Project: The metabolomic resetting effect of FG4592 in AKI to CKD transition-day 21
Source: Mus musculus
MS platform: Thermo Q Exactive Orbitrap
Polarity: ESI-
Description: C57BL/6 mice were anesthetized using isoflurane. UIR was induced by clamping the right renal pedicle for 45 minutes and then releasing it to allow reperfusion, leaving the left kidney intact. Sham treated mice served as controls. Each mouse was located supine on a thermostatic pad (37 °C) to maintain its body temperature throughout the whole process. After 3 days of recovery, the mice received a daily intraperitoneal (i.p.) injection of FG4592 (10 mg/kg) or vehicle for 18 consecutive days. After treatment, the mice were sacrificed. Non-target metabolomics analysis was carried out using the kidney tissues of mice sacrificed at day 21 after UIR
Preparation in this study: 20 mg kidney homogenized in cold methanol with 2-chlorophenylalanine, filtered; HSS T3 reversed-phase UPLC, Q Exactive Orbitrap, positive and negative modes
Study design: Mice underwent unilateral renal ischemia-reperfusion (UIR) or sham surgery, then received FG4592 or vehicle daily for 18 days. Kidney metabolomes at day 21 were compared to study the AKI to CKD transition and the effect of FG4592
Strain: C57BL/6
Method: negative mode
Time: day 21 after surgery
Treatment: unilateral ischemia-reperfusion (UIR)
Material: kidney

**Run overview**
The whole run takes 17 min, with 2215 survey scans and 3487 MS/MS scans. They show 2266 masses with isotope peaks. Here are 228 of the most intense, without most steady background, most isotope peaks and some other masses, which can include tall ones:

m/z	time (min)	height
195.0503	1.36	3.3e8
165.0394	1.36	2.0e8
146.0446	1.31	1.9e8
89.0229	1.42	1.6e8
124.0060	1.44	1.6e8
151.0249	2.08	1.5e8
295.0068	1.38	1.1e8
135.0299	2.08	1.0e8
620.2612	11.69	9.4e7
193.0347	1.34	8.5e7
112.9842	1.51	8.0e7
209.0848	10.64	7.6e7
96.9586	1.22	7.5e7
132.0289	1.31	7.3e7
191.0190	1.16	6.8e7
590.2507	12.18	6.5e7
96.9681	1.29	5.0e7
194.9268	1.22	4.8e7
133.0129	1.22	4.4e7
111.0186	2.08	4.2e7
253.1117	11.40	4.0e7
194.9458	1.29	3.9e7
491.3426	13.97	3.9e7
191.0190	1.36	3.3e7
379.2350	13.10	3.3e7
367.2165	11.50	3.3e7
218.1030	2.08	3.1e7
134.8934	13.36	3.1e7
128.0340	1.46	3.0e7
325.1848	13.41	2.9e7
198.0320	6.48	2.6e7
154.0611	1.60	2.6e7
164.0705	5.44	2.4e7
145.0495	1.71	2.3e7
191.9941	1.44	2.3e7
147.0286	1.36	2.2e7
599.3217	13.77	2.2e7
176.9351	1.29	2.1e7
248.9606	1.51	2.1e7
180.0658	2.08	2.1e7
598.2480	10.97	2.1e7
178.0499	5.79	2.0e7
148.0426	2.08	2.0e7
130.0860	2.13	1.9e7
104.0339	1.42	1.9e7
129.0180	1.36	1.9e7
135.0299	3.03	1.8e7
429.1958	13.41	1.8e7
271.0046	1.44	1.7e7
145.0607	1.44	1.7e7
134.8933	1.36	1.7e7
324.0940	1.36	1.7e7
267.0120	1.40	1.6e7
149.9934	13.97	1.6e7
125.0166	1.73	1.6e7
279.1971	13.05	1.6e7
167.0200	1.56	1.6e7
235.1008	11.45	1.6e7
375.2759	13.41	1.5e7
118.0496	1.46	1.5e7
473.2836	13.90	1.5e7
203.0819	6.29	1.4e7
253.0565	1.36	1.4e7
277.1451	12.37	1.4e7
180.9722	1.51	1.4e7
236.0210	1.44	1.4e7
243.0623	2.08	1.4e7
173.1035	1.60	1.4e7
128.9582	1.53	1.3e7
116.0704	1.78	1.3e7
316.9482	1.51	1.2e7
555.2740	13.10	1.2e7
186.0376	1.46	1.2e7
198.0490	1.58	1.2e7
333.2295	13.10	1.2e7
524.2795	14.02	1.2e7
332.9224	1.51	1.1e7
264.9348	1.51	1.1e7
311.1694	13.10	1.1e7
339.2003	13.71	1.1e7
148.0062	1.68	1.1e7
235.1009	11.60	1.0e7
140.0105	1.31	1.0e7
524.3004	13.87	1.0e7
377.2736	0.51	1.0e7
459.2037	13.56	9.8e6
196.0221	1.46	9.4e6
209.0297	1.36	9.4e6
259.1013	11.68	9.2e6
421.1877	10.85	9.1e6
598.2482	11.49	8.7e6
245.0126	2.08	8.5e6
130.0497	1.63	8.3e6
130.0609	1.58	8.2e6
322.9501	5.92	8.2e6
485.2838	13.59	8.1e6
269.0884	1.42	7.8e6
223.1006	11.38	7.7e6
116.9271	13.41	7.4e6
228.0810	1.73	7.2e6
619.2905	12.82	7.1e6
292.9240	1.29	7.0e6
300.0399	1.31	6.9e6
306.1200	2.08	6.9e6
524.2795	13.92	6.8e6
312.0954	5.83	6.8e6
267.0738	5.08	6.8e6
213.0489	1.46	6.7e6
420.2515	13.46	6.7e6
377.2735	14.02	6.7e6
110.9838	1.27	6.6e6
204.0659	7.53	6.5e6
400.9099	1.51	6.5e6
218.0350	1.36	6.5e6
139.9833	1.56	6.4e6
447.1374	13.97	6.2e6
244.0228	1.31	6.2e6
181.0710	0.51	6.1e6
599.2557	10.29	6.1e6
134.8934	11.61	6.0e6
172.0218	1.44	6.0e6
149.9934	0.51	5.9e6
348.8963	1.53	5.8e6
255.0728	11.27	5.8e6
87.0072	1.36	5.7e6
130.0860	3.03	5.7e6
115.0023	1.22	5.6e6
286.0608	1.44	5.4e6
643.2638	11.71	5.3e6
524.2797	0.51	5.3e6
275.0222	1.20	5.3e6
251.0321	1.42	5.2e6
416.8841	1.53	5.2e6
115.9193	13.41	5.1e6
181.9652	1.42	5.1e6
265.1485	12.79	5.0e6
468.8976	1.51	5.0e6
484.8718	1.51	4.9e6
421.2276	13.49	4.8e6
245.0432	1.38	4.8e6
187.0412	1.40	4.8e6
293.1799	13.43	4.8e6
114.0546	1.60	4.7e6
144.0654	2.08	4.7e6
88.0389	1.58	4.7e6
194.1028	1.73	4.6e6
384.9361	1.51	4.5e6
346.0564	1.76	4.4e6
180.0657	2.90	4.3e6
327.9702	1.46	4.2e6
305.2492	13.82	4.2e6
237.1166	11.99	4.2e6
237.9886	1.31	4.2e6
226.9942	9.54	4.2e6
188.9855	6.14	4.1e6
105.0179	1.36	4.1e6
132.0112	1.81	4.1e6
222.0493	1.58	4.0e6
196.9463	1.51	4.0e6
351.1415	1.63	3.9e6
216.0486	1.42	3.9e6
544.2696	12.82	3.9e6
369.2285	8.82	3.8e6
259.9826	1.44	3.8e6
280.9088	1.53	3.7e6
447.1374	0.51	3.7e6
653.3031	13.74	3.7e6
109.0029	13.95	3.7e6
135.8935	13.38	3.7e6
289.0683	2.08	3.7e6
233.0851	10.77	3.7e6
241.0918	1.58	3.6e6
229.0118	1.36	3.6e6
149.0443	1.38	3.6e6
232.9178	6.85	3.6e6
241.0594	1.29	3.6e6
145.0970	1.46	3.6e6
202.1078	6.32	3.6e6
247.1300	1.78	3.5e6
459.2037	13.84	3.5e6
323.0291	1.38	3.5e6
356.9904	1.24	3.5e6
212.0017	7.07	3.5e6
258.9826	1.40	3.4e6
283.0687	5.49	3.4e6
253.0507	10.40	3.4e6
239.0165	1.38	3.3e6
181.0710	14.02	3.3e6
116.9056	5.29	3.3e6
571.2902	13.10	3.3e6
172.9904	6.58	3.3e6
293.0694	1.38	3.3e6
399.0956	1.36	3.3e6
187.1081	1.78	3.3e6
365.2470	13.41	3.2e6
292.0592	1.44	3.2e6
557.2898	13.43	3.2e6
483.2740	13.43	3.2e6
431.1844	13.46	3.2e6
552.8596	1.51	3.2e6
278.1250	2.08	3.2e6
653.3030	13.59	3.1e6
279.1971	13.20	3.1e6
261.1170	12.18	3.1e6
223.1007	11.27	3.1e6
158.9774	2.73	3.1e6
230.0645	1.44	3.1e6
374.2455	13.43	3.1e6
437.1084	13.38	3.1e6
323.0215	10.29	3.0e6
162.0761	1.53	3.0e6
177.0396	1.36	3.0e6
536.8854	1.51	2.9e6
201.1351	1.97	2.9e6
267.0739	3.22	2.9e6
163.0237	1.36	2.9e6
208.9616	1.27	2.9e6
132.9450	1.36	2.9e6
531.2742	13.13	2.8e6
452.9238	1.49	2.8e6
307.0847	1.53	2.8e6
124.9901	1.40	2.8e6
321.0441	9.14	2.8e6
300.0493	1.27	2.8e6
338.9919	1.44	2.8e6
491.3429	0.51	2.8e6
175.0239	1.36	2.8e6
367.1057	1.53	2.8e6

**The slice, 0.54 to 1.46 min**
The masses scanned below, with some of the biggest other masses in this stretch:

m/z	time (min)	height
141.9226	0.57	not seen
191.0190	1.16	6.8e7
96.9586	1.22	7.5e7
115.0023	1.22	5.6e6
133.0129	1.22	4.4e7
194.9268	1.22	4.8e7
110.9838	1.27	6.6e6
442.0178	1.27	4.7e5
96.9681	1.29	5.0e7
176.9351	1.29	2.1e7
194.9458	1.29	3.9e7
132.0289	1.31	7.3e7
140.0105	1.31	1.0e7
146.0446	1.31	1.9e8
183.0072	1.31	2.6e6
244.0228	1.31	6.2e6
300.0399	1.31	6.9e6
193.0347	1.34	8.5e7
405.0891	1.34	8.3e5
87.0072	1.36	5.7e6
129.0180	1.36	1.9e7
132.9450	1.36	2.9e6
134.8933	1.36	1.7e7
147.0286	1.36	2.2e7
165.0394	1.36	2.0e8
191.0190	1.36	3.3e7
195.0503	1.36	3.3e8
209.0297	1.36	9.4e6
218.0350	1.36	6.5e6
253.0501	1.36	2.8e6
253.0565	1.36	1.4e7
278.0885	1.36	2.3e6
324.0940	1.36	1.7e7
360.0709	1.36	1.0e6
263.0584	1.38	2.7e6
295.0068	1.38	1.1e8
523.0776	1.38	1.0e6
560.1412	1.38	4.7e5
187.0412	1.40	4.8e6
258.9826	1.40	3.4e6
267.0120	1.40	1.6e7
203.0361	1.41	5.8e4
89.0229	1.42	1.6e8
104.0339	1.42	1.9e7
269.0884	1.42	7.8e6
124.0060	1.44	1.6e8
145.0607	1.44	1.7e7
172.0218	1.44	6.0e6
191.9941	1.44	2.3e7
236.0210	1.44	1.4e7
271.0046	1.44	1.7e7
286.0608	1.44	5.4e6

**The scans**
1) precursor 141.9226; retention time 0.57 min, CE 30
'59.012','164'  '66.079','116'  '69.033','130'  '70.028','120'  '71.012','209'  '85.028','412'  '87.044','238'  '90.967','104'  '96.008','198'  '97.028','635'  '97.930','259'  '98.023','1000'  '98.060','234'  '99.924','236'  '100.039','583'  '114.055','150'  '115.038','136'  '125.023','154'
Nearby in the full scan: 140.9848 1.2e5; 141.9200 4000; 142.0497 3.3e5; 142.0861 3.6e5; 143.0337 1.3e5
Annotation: No confident match or formula. The spectrum may be mixed.

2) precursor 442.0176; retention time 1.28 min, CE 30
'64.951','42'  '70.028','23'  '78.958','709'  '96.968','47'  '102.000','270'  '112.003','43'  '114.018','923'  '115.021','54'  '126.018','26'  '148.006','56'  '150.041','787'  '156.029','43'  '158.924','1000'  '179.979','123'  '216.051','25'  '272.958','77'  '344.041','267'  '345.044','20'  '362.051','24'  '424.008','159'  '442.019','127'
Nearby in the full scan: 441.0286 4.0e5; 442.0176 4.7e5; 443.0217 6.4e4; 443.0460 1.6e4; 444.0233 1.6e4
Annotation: [M-H]- of C10H15N5O11P2, probably Guanosine diphosphate, Nc1nc(=O)c2ncn(C3OC(COP(=O)(O)OP(=O)(O)O)C(O)C3O)c2[nH]1.
Chance of each structure for C10H15N5O11P2 [M-H]-: Guanosine diphosphate, Nc1nc(=O)c2ncn(C3OC(COP(=O)(O)OP(=O)(O)O)C(O)C3O)c2[nH]1: 79% | other: 21%
Annotated peaks: 78.958: O3P- metaphosphate | 96.968: H2O4P- dihydrogen phosphate | 112.003: C4H2NO3- | 114.018: C4H4NO3-

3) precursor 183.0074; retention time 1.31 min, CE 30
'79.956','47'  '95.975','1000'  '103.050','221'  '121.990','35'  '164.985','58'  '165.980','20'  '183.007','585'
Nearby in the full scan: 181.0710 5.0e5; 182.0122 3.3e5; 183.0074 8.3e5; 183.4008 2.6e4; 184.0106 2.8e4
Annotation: [M-H]- of C3H8N2O5S; best candidate, uncertain: 2-amino-3-(sulfoamino)propanoic acid, NC(CNS(=O)(=O)O)C(=O)O. Class: Carboxylic acids and derivatives.
Chance of each structure for C3H8N2O5S [M-H]-: 2-amino-3-(sulfoamino)propanoic acid, NC(CNS(=O)(=O)O)C(=O)O: 61% | other: 39%
Annotated peaks: 103.050: C3H7N2O2- loss of SO3 | 183.007: C3H7N2O5S- precursor

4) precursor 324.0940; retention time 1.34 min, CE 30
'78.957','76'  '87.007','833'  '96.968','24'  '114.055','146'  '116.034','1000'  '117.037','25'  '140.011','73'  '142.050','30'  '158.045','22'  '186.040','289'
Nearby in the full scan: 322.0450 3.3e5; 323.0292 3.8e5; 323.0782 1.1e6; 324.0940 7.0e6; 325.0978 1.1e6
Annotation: C11H19NO10, seen as [M-H]-. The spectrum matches N-Glycolylneuraminic acid, O=C(CO)NC1C(O)CC(O)(C(=O)O)OC1C(O)C(O)CO (MSI level 2). Belongs to Organooxygen compounds.
Annotated peaks: 87.007: C3H3O3- | 114.055: C5H8NO2- | 116.034: C4H6NO3- | 186.040: C7H8NO5-

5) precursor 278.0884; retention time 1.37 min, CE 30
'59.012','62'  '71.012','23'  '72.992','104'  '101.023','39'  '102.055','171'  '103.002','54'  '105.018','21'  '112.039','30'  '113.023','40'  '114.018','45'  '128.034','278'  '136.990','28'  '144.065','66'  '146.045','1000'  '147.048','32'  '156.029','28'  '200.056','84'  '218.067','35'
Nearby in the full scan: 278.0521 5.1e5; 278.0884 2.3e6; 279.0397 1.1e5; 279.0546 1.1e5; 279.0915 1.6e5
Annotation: Ion C10H16NO8-, likely [M-H]- of C10H17NO8; structure open.
Annotated peaks: 59.012: C2H3O2- | 72.992: C2HO3- | 102.055: C4H8NO2- | 103.002: C3H3O4- | 114.018: C4H4NO3- | 128.034: C5H6NO3- | 144.065: C6H10NO3- | 146.045: C5H8NO4- | 200.056: C8H10NO5- loss of C2H6O3

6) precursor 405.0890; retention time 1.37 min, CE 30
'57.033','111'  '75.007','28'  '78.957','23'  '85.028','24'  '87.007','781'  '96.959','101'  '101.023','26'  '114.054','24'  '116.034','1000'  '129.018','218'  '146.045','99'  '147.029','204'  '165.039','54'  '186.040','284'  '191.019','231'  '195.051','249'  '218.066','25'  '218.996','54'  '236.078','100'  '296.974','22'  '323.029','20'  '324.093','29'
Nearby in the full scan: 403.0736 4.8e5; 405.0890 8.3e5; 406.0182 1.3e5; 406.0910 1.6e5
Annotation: Small ions: 116.034 C4H6NO3-, 87.007 C3H3O3-, 57.033 C3H5O-.

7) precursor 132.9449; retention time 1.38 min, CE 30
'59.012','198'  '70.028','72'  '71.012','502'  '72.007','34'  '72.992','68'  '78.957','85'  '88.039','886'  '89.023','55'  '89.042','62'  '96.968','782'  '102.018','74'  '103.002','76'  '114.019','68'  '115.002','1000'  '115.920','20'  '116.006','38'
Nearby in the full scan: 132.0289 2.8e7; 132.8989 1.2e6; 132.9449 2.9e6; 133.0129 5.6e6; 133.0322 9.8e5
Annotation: Precursor loses HCl to 96.968. The spectrum may be mixed.

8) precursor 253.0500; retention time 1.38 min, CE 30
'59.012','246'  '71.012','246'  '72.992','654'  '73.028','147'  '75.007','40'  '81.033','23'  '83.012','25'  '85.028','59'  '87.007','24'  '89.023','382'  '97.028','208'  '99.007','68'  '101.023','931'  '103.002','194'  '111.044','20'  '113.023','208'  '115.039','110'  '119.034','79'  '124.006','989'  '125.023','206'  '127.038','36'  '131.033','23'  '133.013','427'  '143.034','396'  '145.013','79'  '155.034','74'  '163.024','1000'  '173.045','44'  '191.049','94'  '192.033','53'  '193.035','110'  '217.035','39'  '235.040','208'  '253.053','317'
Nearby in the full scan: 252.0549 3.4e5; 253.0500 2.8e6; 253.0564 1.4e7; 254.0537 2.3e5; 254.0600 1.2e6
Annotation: Composition C8H14O7P-; not identified further. Possibly formed in the source. The spectrum may be mixed.
Annotated peaks: 59.012: C2H3O2- | 71.012: C3H3O2- | 72.992: C2HO3- | 73.028: C3H5O2- | 85.028: C4H5O2- | 89.023: C3H5O3- | 97.028: C5H5O2- | 99.007: C4H3O3- | 101.023: C4H5O3- | 103.002: C3H3O4- | 113.023: C5H5O3- | 115.039: C5H7O3- | 119.034: C4H7O4- | 125.023: C6H5O3- | 143.034: C6H7O4- | 155.034: C7H7O4-

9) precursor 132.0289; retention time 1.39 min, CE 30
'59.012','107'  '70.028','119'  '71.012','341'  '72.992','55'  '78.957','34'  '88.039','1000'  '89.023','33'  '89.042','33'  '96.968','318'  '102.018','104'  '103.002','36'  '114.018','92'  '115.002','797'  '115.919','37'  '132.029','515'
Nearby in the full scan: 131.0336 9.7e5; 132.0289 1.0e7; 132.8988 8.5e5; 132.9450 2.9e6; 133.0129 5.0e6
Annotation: Composition C4H6NO4-; not identified further.
Annotated peaks: 59.012: C2H3O2- loss of C2H3NO2 | 70.028: C3H4NO- loss of CH2O3 | 71.012: C3H3O2- loss of CH3NO2 | 72.992: C2HO3- loss of C2H5NO | 88.039: C3H6NO2- loss of CO2 | 102.018: C3H4NO3- loss of CH2O | 114.018: C4H4NO3- loss of H2O | 115.002: C4H3O4- loss of NH3 | 132.029: C4H6NO4- precursor

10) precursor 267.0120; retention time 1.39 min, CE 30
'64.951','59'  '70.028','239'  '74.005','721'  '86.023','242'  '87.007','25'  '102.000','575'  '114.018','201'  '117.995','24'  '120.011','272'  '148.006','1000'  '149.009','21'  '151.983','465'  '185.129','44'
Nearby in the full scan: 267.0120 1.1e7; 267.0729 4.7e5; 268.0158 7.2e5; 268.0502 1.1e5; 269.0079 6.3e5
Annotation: Composition C7H11N2O5S2-; not identified further. Class: Carboxylic acids and derivatives.
Annotated peaks: 64.951: HS2- | 70.028: C3H4NO- | 74.005: C2H4NS- | 86.023: C3H4NO2- | 102.000: C3H4NOS- | 114.018: C4H4NO3- | 120.011: C3H6NO2S- | 148.006: C4H6NO3S- | 151.983: C3H6NO2S2-

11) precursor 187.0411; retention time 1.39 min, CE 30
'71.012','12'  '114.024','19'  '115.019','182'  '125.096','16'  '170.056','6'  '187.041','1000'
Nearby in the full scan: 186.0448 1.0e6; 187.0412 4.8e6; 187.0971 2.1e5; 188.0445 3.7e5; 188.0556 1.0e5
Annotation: Small ions: 71.012 C3H3O2-. Ranked ion formulas (unconfirmed): C8H11O3S- 0.20.

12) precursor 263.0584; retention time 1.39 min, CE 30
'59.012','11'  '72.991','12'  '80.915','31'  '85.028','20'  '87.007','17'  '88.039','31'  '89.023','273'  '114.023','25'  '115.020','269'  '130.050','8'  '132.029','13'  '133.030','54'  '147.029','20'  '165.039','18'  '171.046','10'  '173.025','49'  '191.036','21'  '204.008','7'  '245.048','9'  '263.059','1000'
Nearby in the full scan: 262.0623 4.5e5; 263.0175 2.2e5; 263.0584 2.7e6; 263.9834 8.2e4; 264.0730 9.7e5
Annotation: Small ions: 89.023 C3H5O3-, 87.007 C3H3O3-.

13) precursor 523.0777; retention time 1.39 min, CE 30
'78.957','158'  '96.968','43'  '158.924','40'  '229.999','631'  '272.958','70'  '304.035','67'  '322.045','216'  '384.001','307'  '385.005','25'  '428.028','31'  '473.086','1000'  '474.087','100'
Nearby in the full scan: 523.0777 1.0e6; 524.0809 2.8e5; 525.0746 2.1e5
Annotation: Ranked ion formulas (unconfirmed): C26H20O10P- 0.34.

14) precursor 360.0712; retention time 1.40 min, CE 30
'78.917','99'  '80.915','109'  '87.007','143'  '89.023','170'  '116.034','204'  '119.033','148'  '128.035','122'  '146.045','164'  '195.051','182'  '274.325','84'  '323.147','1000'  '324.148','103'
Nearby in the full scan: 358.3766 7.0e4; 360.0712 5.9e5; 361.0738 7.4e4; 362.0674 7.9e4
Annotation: Appears at about the same time as scan 4, and the two masses fit one molecule, C11H19NO10, as [M-H]- there and [M+Cl]- here. That would make the ion C11H19ClNO10-.

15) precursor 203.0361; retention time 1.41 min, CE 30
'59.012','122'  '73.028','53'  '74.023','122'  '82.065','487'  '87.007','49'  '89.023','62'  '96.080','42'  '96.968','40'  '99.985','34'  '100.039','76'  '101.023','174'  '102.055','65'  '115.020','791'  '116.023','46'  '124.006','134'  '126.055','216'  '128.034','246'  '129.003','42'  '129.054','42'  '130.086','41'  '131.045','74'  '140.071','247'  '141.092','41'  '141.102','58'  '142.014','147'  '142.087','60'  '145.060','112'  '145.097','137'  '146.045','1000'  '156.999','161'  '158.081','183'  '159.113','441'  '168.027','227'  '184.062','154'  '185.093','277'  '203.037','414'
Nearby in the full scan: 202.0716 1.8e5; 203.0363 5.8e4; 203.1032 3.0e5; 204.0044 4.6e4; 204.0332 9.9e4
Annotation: Small ions: 89.023 C3H5O3-, 73.028 C3H5O2-, 59.012 C2H3O2-. The spectrum may be mixed.

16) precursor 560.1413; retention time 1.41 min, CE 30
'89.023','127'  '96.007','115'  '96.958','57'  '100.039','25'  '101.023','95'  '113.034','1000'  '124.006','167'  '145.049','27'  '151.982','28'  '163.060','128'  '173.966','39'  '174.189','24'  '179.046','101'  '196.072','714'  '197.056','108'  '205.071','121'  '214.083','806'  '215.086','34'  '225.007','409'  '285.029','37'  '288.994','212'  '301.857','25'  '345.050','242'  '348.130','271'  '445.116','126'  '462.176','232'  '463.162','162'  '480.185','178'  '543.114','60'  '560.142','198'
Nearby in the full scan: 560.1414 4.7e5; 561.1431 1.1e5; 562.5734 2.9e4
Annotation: Precursor loses SO3 to 480.185. Small ions: 89.023 C3H5O3-. Ranked ion formulas (unconfirmed): C23H32NO11P2- 0.29.

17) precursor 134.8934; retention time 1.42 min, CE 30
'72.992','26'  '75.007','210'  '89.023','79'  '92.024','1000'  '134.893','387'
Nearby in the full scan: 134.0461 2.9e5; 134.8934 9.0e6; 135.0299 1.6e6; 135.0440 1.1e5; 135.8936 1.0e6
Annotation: Unknown.

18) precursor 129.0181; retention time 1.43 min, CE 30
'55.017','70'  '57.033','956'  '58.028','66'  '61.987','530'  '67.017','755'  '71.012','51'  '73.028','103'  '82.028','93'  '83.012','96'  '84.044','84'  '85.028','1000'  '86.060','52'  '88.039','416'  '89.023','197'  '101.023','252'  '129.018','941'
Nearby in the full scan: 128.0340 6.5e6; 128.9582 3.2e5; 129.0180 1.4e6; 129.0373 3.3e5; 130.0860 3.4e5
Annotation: Composition C5H5O4-; not identified further. A better scan would help confirm this.
Annotated peaks: 55.017: C3H3O- loss of C2H2O3 | 57.033: C3H5O- loss of C2O3 | 67.017: C4H3O- loss of CH2O3 | 71.012: C3H3O2- loss of C2H2O2 | 73.028: C3H5O2- loss of C2O2 | 83.012: C4H3O2- loss of CH2O2 | 85.028: C4H5O2- loss of CO2 | 101.023: C4H5O3- loss of CO | 129.018: C5H5O4- precursor

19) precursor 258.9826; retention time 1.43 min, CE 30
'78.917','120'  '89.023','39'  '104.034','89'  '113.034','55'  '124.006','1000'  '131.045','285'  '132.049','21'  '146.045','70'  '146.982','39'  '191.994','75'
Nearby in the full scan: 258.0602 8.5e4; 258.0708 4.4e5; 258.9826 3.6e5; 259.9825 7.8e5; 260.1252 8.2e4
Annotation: Precursor loses C6H12O6 to 78.917. Ranked ion formulas (unconfirmed): C8H7N2O4S2- 0.13.

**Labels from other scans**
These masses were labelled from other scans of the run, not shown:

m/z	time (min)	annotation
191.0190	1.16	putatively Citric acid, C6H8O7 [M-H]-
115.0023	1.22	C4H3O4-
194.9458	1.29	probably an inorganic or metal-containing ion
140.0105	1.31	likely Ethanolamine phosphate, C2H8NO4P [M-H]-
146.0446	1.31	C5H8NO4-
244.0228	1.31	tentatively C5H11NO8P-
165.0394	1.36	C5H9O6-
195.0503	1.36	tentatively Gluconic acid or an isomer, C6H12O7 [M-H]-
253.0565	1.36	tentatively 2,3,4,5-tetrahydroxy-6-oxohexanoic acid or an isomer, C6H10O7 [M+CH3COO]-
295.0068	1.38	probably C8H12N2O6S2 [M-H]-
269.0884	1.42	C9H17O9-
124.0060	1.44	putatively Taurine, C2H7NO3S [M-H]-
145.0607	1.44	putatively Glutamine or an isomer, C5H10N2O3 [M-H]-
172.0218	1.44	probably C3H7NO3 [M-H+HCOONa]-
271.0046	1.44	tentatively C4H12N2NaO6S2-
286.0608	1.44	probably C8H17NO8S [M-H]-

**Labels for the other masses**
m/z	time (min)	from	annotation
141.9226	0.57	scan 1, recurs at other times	not assigned (perhaps background, or a peak's tail)
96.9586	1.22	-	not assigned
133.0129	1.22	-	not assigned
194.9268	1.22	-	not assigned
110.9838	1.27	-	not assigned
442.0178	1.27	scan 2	likely Guanosine diphosphate, C10H15N5O11P2 [M-H]-
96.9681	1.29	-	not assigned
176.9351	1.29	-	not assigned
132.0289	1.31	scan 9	C4H6NO4-
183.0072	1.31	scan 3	tentatively 2-amino-3-(sulfoamino)propanoic acid, C3H8N2O5S [M-H]-
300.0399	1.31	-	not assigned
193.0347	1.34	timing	probably [M-H]- of the molecule that gives 253.0565 (tentatively 2,3,4,5-tetrahydroxy-6-oxohexanoic acid or an isomer)
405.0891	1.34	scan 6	not assigned
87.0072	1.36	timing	probably an in-source fragment of the molecule that gives 324.0940 (putatively N-Glycolylneuraminic acid)
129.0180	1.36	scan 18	probably C5H5O4-
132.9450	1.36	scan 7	not assigned
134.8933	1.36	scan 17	not assigned
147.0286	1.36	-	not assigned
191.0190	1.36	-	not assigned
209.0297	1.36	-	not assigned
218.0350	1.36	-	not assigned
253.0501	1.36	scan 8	probably C8H14O7P- (the spectrum may be mixed)
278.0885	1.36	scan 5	probably C10H17NO8 [M-H]-
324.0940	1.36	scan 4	putatively N-Glycolylneuraminic acid, C11H19NO10 [M-H]-
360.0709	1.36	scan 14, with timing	probably [M+Cl]- of the molecule that gives 324.0940 (putatively N-Glycolylneuraminic acid)
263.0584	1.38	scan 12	not assigned
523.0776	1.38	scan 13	not assigned
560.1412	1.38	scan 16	not assigned
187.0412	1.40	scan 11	not assigned
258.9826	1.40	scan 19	not assigned
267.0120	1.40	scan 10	C7H11N2O5S2-
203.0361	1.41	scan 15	not assigned
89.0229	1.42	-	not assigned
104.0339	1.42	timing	probably [M-H]- of the molecule that gives 172.0218 (C3H7NO3)
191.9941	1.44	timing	probably [M-H+HCOONa]- of the molecule that gives 124.0060 (putatively Taurine)
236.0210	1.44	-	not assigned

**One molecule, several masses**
- At 1.36 min, 3 masses probably come from one molecule, putatively N-Glycolylneuraminic acid (C11H19NO10): 324.0940 [M-H]-, 360.0709 [M+Cl]- and 87.0072 fragment.
- At 1.36 min, 2 masses probably come from one molecule, tentatively 2,3,4,5-tetrahydroxy-6-oxohexanoic acid or an isomer (C6H10O7): 253.0565 [M+CH3COO]- and 193.0347 [M-H]-.
- At 1.44 min, 2 masses probably come from one molecule, putatively Taurine (C2H7NO3S): 124.0060 [M-H]- and 191.9941 [M-H+HCOONa]-.
- At 1.44 min, 2 masses probably come from one molecule, C3H7NO3: 172.0218 [M-H+HCOONa]- and 104.0339 [M-H]-.